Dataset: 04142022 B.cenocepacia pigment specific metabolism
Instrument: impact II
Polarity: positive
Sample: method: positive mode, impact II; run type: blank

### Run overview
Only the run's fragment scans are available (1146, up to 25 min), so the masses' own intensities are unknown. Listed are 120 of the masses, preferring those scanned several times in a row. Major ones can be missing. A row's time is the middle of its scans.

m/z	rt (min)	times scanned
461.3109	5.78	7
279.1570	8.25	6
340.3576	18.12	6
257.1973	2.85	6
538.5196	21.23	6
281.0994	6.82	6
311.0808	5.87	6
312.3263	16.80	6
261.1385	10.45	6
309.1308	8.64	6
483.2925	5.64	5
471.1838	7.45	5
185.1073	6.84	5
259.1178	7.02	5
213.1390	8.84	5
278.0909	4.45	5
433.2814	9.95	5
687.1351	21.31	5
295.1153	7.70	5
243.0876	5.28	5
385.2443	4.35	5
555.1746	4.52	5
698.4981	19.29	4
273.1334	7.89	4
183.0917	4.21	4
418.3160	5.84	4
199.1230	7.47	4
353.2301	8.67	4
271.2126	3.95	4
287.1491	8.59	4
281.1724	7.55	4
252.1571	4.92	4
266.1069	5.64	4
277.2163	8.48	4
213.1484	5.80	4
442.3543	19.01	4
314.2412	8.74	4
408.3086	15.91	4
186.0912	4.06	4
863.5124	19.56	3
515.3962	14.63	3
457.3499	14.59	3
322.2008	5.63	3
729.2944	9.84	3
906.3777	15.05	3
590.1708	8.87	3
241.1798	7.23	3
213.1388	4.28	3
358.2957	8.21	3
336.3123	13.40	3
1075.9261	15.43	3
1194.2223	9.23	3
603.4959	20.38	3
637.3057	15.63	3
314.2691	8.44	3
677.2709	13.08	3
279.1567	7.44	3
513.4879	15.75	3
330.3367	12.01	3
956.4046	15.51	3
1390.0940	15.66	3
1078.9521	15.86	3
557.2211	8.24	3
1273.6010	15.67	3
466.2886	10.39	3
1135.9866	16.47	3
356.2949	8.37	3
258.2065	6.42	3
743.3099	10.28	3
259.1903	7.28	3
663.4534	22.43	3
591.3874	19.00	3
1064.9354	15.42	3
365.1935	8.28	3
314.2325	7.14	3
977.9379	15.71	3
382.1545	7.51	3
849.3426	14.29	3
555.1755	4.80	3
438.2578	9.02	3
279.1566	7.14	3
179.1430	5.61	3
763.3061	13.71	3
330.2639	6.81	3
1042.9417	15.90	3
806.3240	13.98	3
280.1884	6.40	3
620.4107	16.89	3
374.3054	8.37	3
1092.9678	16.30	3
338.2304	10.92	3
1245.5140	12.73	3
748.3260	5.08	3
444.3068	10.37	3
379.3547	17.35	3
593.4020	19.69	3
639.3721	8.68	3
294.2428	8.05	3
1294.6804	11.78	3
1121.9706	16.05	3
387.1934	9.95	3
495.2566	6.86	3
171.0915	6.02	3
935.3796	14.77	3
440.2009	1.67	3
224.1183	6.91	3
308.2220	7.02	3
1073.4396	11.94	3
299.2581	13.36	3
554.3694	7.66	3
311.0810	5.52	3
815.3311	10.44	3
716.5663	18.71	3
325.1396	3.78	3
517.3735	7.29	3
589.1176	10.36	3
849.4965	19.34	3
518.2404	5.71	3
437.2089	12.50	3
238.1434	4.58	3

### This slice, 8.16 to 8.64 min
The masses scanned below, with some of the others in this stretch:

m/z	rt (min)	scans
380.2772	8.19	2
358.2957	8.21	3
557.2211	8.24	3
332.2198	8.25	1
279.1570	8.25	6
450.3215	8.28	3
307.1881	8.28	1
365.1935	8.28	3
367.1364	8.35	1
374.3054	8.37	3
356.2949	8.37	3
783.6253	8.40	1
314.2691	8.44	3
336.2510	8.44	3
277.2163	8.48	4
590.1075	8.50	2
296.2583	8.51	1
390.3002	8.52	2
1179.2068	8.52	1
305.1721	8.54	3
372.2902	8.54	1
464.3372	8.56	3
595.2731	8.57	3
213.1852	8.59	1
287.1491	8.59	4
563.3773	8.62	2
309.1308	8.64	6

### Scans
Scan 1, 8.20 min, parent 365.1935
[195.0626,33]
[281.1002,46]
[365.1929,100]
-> Tentative composition C18H30NaO6+.

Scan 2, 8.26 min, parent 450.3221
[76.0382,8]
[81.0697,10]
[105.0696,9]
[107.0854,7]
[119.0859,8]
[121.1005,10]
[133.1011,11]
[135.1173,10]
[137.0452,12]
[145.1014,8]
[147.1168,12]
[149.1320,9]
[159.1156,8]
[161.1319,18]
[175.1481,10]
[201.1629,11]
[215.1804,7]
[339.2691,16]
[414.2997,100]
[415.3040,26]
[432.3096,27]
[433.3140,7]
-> Formula C26H43NO5, ion [M+H]+. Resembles Glycoursodeoxycholic acid (CC(CCC(=O)NCC(=O)O)C1CCC2C3C(O)CC4CC(O)CCC4(C)C3CCC12C) but not peak for peak; possibly an isomer. The isomer glycodeoxycholic acid (CC(CCC(=O)NCC(=O)O)C1CCC2C3CCC4CC(O)CCC4(C)C3CC(O)C12C) fits about as well.
Peak assignments:
- 432.3096 C26H42NO4+ (H2O lost)
- 414.2997 C26H40NO3+ (2 H2O lost)
- 201.1629 C15H21+
- 175.1481 C13H19+
- 161.1319 C12H17+
- 159.1156 C12H15+
- 149.1320 C11H17+
- 147.1168 C11H15+
- 145.1014 C11H13+
- 135.1173 C10H15+
- 133.1011 C10H13+
- 121.1005 C9H13+
- 119.0859 C9H11+
- 107.0854 C8H11+
- 105.0696 C8H9+
- 81.0697 C6H9+
- 76.0382 C2H6NO2+

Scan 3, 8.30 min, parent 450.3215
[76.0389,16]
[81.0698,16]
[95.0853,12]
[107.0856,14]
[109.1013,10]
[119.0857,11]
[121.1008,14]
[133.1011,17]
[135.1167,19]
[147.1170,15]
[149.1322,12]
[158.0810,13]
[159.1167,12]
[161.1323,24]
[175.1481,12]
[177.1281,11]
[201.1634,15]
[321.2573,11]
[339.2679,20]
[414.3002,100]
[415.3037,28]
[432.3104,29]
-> [M+H]+ of C26H43NO5; best candidate, uncertain: Glycohyodeoxycholic acid, CC(CCC(=O)NCC(=O)O)C1CCC2C3CC(O)C4CC(O)CCC4(C)C3CCC12C. This scan alone may not settle the call. (p = 0.59).
Peak assignments:
- 432.3104 C26H42NO4+ (H2O lost)
- 414.3002 C26H40NO3+ (2 H2O lost)
- 339.2679 C24H35O+
- 321.2573 C24H33+
- 201.1634 C15H21+
- 175.1481 C13H19+
- 161.1323 C12H17+
- 159.1167 C12H15+
- 158.0810 C7H12NO3+
- 149.1322 C11H17+
- 147.1170 C11H15+
- 135.1167 C10H15+
- 133.1011 C10H13+
- 121.1008 C9H13+
- 119.0857 C9H11+
- 109.1013 C8H13+
- 107.0856 C8H11+
- 95.0853 C7H11+
- 81.0698 C6H9+
- 76.0389 C2H6NO2+
Ranked candidates for C26H43NO5 [M+H]+:
- 0.59 Glycohyodeoxycholic acid, CC(CCC(=O)NCC(=O)O)C1CCC2C3CC(O)C4CC(O)CCC4(C)C3CCC12C
- 0.07 Glycoursodeoxycholic acid, CC(CCC(=O)NCC(=O)O)C1CCC2C3C(O)CC4CC(O)CCC4(C)C3CCC12C
- 0.04 glycodeoxycholic acid, CC(CCC(=O)NCC(=O)O)C1CCC2C3CCC4CC(O)CCC4(C)C3CC(O)C12C
- 0.30 something else

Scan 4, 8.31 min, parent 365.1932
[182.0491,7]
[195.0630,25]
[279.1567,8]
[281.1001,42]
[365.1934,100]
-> The ion is C18H30NaO6+. (p = 0.91).
Peak assignments:
- 365.1934 C18H30NaO6+ precursor
- 281.1001 C12H18NaO6+ (C6H12 lost)
- 279.1567 C14H24NaO4+ (C4H6O2 lost)
- 195.0630 C8H12NaO4+

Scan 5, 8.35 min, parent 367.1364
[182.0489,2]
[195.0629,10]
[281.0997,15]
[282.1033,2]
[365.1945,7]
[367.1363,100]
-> The ion is C16H24NaO8+. (p = 0.97).
Peak assignments:
- 367.1363 C16H24NaO8+ precursor
- 281.0997 C12H18NaO6+ (C4H6O2 lost)
- 195.0629 C8H12NaO4+

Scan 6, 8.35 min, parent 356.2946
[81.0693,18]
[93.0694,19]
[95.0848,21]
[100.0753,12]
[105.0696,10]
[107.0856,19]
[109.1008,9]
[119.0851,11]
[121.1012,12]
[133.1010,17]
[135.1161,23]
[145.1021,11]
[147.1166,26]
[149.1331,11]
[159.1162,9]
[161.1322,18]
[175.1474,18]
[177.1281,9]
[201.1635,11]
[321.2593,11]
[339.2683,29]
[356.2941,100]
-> The ion is C24H38NO+. (p = 0.99). Likely class: Steroids and steroid derivatives.
Peak assignments:
- 356.2941 C24H38NO+ precursor
- 339.2683 C24H35O+ (NH3 lost)
- 201.1635 C15H21+
- 177.1281 C12H17O+
- 175.1474 C13H19+
- 161.1322 C12H17+
- 159.1162 C12H15+
- 149.1331 C11H17+
- 147.1166 C11H15+
- 135.1161 C10H15+
- 133.1010 C10H13+
- 121.1012 C9H13+
- 119.0851 C9H11+
- 109.1008 C8H13+
- 107.0856 C8H11+
- 105.0696 C8H9+
- 100.0753 C5H10NO+
- 95.0848 C7H11+
- 93.0694 C7H9+
- 81.0693 C6H9+

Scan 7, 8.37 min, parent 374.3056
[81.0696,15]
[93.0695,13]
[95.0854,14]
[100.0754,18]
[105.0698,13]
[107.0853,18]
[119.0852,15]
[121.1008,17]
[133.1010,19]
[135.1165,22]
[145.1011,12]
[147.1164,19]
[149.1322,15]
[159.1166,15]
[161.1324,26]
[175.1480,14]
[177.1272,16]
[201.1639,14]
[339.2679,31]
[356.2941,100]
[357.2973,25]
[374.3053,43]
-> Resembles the [M+H-H2O]+ spectrum of ChenoDeoxyCholic acid (CC(CCC(=O)O)C1CCC2C3C(O)CC4CC(O)CCC4(C)C3CCC12C, m/z 375.2894); the precursor differs by +HN -O. Ion formula C24H40NO2+. Reads as O replaced by NH (such as acid to amide). The scaffold is a hypothesis.
Peak assignments:
- 374.3053 C24H40NO2+ precursor
- 356.2941 C24H38NO+ (H2O lost)
- 339.2679 C24H35O+ (H2O + NH3 lost)
- 201.1639 C15H21+
- 177.1272 C12H17O+
- 175.1480 C13H19+
- 161.1324 C12H17+
- 159.1166 C12H15+
- 149.1322 C11H17+
- 147.1164 C11H15+
- 145.1011 C11H13+
- 135.1165 C10H15+
- 133.1010 C10H13+
- 121.1008 C9H13+
- 119.0852 C9H11+
- 107.0853 C8H11+
- 105.0698 C8H9+
- 100.0754 C5H10NO+
- 95.0854 C7H11+
- 93.0695 C7H9+
- 81.0696 C6H9+

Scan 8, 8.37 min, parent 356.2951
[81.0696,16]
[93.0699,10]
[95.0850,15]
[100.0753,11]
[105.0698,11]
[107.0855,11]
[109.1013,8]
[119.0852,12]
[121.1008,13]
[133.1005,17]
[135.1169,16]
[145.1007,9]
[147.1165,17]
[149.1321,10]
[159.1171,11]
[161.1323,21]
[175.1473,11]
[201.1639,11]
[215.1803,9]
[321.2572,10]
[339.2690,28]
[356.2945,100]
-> C24H38NO+; most likely C24H41NO3 as [M+H-2H2O]+. No structure assigned. (p = 0.81).
Peak assignments:
- 356.2945 C24H38NO+ precursor
- 321.2572 C24H33+ (H2O + NH3 lost)
- 201.1639 C15H21+
- 175.1473 C13H19+
- 161.1323 C12H17+
- 159.1171 C12H15+
- 149.1321 C11H17+
- 147.1165 C11H15+
- 145.1007 C11H13+
- 135.1169 C10H15+
- 133.1005 C10H13+
- 121.1008 C9H13+
- 119.0852 C9H11+
- 109.1013 C8H13+
- 107.0855 C8H11+
- 105.0698 C8H9+
- 100.0753 C5H10NO+
- 95.0850 C7H11+
- 93.0699 C7H9+
- 81.0696 C6H9+
Ranked candidates:
- 0.08 CC(CCC(N)=O)C1CCC2C3CC(O)C4CC(O)CCC4(C)C3CCC12C as [M+H-2H2O]+ (in silico)
- 0.04 CC(CCC(N)=O)C1CCC2C3C(O)CC4CC(O)CCC4(C)C3CCC12C as [M+H-2H2O]+
- 0.03 CC(CCC(N)=O)C1CCC2C3CC=C4CC(O)CCC4(C)C3CCC12C as [M+H-H2O]+
- 0.85 something else

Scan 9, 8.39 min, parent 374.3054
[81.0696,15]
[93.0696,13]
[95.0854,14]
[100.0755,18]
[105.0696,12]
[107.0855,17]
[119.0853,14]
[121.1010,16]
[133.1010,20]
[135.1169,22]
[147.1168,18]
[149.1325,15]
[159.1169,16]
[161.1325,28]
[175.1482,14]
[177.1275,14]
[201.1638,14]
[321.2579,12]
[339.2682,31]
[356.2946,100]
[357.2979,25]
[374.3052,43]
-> Comes out with scan 8, and together they fit one molecule, C24H41NO3, as [M+H-2H2O]+ there and [M+H-H2O]+ here. So this ion is probably C24H40NO2+.
Peak assignments:
- 374.3052 C24H40NO2+ precursor
- 356.2946 C24H38NO+ (H2O lost)
- 339.2682 C24H35O+ (H2O + NH3 lost)
- 321.2579 C24H33+ (2 H2O + NH3 lost)
- 201.1638 C15H21+
- 177.1275 C12H17O+
- 175.1482 C13H19+
- 161.1325 C12H17+
- 159.1169 C12H15+
- 149.1325 C11H17+
- 147.1168 C11H15+
- 135.1169 C10H15+
- 133.1010 C10H13+
- 121.1010 C9H13+
- 119.0853 C9H11+
- 107.0855 C8H11+
- 105.0696 C8H9+
- 100.0755 C5H10NO+
- 95.0854 C7H11+
- 93.0696 C7H9+
- 81.0696 C6H9+

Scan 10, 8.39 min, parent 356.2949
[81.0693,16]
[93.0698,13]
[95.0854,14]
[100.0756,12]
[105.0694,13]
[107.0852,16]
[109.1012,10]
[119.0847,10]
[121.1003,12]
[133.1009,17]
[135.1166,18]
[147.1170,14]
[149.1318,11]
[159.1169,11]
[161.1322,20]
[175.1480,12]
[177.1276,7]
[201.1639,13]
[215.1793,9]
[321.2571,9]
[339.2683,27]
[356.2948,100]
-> The ion is C24H38NO+. (p = 0.99).
Peak assignments:
- 356.2948 C24H38NO+ precursor
- 339.2683 C24H35O+ (NH3 lost)
- 321.2571 C24H33+ (H2O + NH3 lost)
- 215.1793 C16H23+
- 201.1639 C15H21+
- 177.1276 C12H17O+
- 175.1480 C13H19+
- 161.1322 C12H17+
- 159.1169 C12H15+
- 149.1318 C11H17+
- 147.1170 C11H15+
- 135.1166 C10H15+
- 133.1009 C10H13+
- 121.1003 C9H13+
- 119.0847 C9H11+
- 109.1012 C8H13+
- 107.0852 C8H11+
- 105.0694 C8H9+
- 100.0756 C5H10NO+
- 95.0854 C7H11+
- 93.0698 C7H9+
- 81.0693 C6H9+

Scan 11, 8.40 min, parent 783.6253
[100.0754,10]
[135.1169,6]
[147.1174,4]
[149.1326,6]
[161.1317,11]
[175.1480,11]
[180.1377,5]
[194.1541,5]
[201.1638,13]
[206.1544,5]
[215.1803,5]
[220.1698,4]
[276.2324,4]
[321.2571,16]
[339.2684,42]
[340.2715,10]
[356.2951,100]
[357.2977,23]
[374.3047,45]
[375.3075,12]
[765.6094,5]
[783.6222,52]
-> Appears at about the same time as scan 8, and together they fit one molecule, C24H41NO3, as [M+H-2H2O]+ there and [2M+H]+ here. The ion is then C48H83N2O6+.
Peak assignments:
- 783.6222 C48H83N2O6+ precursor
- 374.3047 C24H40NO2+
- 356.2951 C24H38NO+
- 339.2684 C24H35O+
- 321.2571 C24H33+
- 276.2324 C18H30NO+
- 220.1698 C14H22NO+
- 206.1544 C13H20NO+
- 201.1638 C15H21+
- 194.1541 C12H20NO+
- 180.1377 C11H18NO+
- 175.1480 C13H19+
- 161.1317 C12H17+
- 149.1326 C11H17+
- 147.1174 C11H15+
- 135.1169 C10H15+
- 100.0754 C5H10NO+

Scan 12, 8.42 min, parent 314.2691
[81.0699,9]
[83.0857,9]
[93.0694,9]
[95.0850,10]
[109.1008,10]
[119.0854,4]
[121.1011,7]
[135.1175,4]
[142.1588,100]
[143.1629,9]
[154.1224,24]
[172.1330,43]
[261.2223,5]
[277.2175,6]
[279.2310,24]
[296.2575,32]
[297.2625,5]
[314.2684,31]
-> The ion is C18H36NO3+. (p = 0.99).
Peak assignments:
- 314.2684 C18H36NO3+ precursor
- 296.2575 C18H34NO2+ (H2O lost)
- 279.2310 C18H31O2+ (H2O + NH3 lost)
- 172.1330 C9H18NO2+
- 154.1224 C9H16NO+
- 142.1588 C9H20N+
- 135.1175 C10H15+
- 121.1011 C9H13+
- 119.0854 C9H11+
- 109.1008 C8H13+
- 95.0850 C7H11+
- 93.0694 C7H9+
- 83.0857 C6H11+
- 81.0699 C6H9+

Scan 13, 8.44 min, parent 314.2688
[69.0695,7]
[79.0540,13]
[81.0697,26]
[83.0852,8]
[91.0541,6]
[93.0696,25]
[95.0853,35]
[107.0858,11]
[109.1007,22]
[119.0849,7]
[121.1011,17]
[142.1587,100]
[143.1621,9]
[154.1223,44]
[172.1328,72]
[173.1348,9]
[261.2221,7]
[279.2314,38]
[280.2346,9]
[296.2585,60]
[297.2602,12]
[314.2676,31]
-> The ion is C18H36NO3+. (p = 0.99).
Peak assignments:
- 314.2676 C18H36NO3+ precursor
- 296.2585 C18H34NO2+ (H2O lost)
- 279.2314 C18H31O2+ (H2O + NH3 lost)
- 172.1328 C9H18NO2+
- 154.1223 C9H16NO+
- 142.1587 C9H20N+
- 121.1011 C9H13+
- 119.0849 C9H11+
- 109.1007 C8H13+
- 107.0858 C8H11+
- 95.0853 C7H11+
- 93.0696 C7H9+
- 91.0541 C7H7+
- 83.0852 C6H11+
- 81.0697 C6H9+
- 79.0540 C6H7+
- 69.0695 C5H9+

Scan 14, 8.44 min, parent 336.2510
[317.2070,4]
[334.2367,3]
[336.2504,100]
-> Tentative composition C18H35NNaO3+. This scan alone may not settle the call.

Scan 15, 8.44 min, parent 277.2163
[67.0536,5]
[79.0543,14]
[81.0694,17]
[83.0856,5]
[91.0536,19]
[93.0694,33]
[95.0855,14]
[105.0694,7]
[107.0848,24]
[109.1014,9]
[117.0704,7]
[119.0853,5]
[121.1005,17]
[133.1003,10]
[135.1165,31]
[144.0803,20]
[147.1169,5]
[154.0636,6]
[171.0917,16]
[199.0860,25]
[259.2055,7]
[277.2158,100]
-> The ion is C18H29O2+. (p = 1.00).
Peak assignments:
- 277.2158 C18H29O2+ precursor
- 259.2055 C18H27O+ (H2O lost)
- 147.1169 C11H15+
- 135.1165 C10H15+
- 133.1003 C10H13+
- 121.1005 C9H13+
- 119.0853 C9H11+
- 117.0704 C9H9+
- 109.1014 C8H13+
- 107.0848 C8H11+
- 105.0694 C8H9+
- 95.0855 C7H11+
- 93.0694 C7H9+
- 91.0536 C7H7+
- 83.0856 C6H11+
- 81.0694 C6H9+
- 79.0543 C6H7+
- 67.0536 C5H7+

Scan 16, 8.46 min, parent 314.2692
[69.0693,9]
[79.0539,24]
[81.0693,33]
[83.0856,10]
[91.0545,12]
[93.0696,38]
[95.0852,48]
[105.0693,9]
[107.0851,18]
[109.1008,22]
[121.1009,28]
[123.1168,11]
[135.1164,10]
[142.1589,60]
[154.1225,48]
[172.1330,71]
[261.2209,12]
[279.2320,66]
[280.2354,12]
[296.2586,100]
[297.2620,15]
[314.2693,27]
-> The ion is C18H36NO3+. (p = 0.99).
Peak assignments:
- 314.2693 C18H36NO3+ precursor
- 296.2586 C18H34NO2+ (H2O lost)
- 279.2320 C18H31O2+ (H2O + NH3 lost)
- 261.2209 C18H29O+ (2 H2O + NH3 lost)
- 172.1330 C9H18NO2+
- 154.1225 C9H16NO+
- 142.1589 C9H20N+
- 135.1164 C10H15+
- 123.1168 C9H15+
- 121.1009 C9H13+
- 109.1008 C8H13+
- 107.0851 C8H11+
- 105.0693 C8H9+
- 95.0852 C7H11+
- 93.0696 C7H9+
- 91.0545 C7H7+
- 83.0856 C6H11+
- 81.0693 C6H9+
- 79.0539 C6H7+
- 69.0693 C5H9+

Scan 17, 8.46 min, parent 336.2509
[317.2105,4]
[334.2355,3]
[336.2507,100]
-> Tentative composition C18H35NNaO3+. This scan alone may not settle the call.

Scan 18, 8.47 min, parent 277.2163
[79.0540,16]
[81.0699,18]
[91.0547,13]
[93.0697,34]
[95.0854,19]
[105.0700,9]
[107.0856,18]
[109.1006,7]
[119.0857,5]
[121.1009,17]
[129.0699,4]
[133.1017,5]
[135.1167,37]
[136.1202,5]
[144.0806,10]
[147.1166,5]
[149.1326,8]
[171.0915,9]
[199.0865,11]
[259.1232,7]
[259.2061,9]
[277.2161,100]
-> The ion is C18H29O2+. (p = 1.00).
Peak assignments:
- 277.2161 C18H29O2+ precursor
- 259.2061 C18H27O+ (H2O lost)
- 149.1326 C11H17+
- 147.1166 C11H15+
- 135.1167 C10H15+
- 133.1017 C10H13+
- 129.0699 C10H9+
- 121.1009 C9H13+
- 119.0857 C9H11+
- 109.1006 C8H13+
- 107.0856 C8H11+
- 105.0700 C8H9+
- 95.0854 C7H11+
- 93.0697 C7H9+
- 91.0547 C7H7+
- 81.0699 C6H9+
- 79.0540 C6H7+

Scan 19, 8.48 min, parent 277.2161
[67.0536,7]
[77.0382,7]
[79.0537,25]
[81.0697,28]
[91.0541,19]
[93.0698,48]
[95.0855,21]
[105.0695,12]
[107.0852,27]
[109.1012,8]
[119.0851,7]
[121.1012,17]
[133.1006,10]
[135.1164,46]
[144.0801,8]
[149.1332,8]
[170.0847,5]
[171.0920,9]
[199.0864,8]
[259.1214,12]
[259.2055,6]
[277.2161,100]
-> The ion is C18H29O2+. (p = 1.00).
Peak assignments:
- 277.2161 C18H29O2+ precursor
- 259.2055 C18H27O+ (H2O lost)
- 149.1332 C11H17+
- 135.1164 C10H15+
- 133.1006 C10H13+
- 121.1012 C9H13+
- 119.0851 C9H11+
- 109.1012 C8H13+
- 107.0852 C8H11+
- 105.0695 C8H9+
- 95.0855 C7H11+
- 93.0698 C7H9+
- 91.0541 C7H7+
- 81.0697 C6H9+
- 79.0537 C6H7+
- 77.0382 C6H5+
- 67.0536 C5H7+

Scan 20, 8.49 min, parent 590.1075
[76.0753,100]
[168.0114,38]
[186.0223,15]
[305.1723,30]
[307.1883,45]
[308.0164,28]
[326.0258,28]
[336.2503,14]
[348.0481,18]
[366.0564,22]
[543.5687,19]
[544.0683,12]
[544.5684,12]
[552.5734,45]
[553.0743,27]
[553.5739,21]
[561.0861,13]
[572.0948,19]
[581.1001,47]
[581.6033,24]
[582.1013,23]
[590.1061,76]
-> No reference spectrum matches. Formula: undetermined. Losses from the precursor: H2O to 572.0948. Fragments with one fitting formula: 76.0753 C3H10NO+.

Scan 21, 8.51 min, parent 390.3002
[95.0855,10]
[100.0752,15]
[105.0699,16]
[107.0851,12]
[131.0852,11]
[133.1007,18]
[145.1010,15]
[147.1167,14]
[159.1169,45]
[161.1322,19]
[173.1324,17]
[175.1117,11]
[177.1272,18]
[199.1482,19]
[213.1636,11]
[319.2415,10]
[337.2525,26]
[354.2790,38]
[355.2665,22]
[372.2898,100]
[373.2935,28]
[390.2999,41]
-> The ion is C24H40NO3+. (p = 1.00).
Peak assignments:
- 390.2999 C24H40NO3+ precursor
- 372.2898 C24H38NO2+ (H2O lost)
- 354.2790 C24H36NO+ (2 H2O lost)
- 337.2525 C24H33O+ (2 H2O + NH3 lost)
- 319.2415 C24H31+
- 213.1636 C16H21+
- 199.1482 C15H19+
- 177.1272 C12H17O+
- 175.1117 C12H15O+
- 173.1324 C13H17+
- 161.1322 C12H17+
- 159.1169 C12H15+
- 147.1167 C11H15+
- 145.1010 C11H13+
- 133.1007 C10H13+
- 131.0852 C10H11+
- 107.0851 C8H11+
- 105.0699 C8H9+
- 100.0752 C5H10NO+
- 95.0855 C7H11+

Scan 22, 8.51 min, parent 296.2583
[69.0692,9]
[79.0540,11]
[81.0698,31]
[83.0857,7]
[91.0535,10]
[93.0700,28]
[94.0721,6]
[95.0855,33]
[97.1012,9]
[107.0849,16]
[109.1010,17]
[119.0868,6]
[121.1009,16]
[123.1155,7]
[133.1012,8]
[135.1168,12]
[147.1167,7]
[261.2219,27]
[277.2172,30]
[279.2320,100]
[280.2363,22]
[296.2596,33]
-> The ion is C18H34NO2+. (p = 1.00).
Peak assignments:
- 296.2596 C18H34NO2+ precursor
- 279.2320 C18H31O2+ (NH3 lost)
- 261.2219 C18H29O+ (H2O + NH3 lost)
- 147.1167 C11H15+
- 135.1168 C10H15+
- 133.1012 C10H13+
- 121.1009 C9H13+
- 109.1010 C8H13+
- 107.0849 C8H11+
- 97.1012 C7H13+
- 95.0855 C7H11+
- 93.0700 C7H9+
- 91.0535 C7H7+
- 83.0857 C6H11+
- 81.0698 C6H9+
- 79.0540 C6H7+
- 69.0692 C5H9+

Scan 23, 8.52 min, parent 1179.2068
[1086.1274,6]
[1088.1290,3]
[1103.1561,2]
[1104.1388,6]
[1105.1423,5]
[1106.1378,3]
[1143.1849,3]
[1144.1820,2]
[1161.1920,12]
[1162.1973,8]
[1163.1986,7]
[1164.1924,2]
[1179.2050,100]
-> Probably Cer 80:3;O2, C80H155NO3, as [M+H]+. (p = 0.73).
Peak assignments:
- 1179.2050 C80H156NO3+ precursor
- 1161.1920 C80H154NO2+ (H2O lost)
- 1143.1849 C80H152NO+ (2 H2O lost)
- 1106.1378 C76H147NO2+•
- 1105.1423 C77H148O2+•
- 1104.1388 C77H147O2+ (C3H9NO lost)
- 1103.1561 C77H148NO+ (C3H8O2 lost)
- 1088.1290 C76H145NO+•
- 1086.1274 C77H145O+

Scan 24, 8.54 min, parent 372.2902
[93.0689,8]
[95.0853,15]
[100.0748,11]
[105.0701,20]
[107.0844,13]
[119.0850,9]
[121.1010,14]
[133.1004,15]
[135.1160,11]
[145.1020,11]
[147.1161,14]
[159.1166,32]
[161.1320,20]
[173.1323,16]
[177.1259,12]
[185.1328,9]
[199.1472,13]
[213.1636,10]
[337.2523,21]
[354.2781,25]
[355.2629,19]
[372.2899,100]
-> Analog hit: Muricholic acid | CC(CCC(=O)O)C1CCC2C3C(O)C(O)C4CC(O)CCC4(C)C3CCC12C | [M+H-2H2O]+ | delta -0.9840 | +HN -O. That gives C24H38NO2+. Reads as O replaced by NH (such as acid to amide). Treat the relationship as a lead only.
Peak assignments:
- 372.2899 C24H38NO2+ precursor
- 355.2629 C24H35O2+ (NH3 lost)
- 354.2781 C24H36NO+ (H2O lost)
- 337.2523 C24H33O+ (H2O + NH3 lost)
- 213.1636 C16H21+
- 199.1472 C15H19+
- 185.1328 C14H17+
- 173.1323 C13H17+
- 161.1320 C12H17+
- 159.1166 C12H15+
- 147.1161 C11H15+
- 135.1160 C10H15+
- 133.1004 C10H13+
- 121.1010 C9H13+
- 119.0850 C9H11+
- 107.0844 C8H11+
- 105.0701 C8H9+
- 100.0748 C5H10NO+
- 95.0853 C7H11+
- 93.0689 C7H9+

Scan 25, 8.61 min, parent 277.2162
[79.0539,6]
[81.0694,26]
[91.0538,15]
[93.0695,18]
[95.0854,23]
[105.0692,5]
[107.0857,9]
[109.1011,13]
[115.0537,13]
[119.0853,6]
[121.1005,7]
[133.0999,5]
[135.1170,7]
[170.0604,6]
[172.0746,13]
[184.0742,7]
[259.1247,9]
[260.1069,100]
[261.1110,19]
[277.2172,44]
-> The ion is C18H29O2+.

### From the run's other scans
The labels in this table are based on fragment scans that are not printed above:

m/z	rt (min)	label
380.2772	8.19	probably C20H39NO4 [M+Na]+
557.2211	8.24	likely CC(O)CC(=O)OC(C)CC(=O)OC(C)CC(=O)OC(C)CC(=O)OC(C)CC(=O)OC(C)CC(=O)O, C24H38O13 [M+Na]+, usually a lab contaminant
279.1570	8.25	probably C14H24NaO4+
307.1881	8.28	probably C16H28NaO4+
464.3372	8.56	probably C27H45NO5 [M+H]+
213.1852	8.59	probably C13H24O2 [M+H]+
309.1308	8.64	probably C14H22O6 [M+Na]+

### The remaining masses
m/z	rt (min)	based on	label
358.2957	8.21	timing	probably [M+H]+ of the molecule that gives 380.2772 (C20H39NO4)
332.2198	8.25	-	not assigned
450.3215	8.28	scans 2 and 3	tentatively Glycoursodeoxycholic acid or an isomer, C26H43NO5 [M+H]+
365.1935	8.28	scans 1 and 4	tentatively C18H30NaO6+
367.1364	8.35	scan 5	C16H24NaO8+
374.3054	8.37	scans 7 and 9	C24H40NO2+
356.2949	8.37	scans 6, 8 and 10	probably C24H41NO3 [M+H-2H2O]+
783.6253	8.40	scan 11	C48H83N2O6+
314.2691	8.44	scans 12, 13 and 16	C18H36NO3+
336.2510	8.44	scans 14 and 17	tentatively C18H35NNaO3+
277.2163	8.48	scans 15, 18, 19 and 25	C18H29O2+
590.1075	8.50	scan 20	not assigned
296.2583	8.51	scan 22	C18H34NO2+
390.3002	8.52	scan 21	C24H40NO3+
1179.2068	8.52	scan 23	likely Cer 80:3;O2, C80H155NO3 [M+H]+
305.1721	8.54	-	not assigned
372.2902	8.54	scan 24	C24H38NO2+
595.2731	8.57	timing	probably [2M+Na]+ of the molecule that gives 309.1308 (C14H22O6)
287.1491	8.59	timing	probably [M+H]+ of the molecule that gives 309.1308 (C14H22O6)
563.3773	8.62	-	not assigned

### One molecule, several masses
- At 8.19 min, 2 masses probably come from one molecule, C20H39NO4: 380.2772 [M+Na]+ and 358.2957 [M+H]+.
- At 8.64 min, 3 masses probably come from one molecule, C14H22O6: 309.1308 [M+Na]+, 287.1491 [M+H]+ and 595.2731 [2M+Na]+.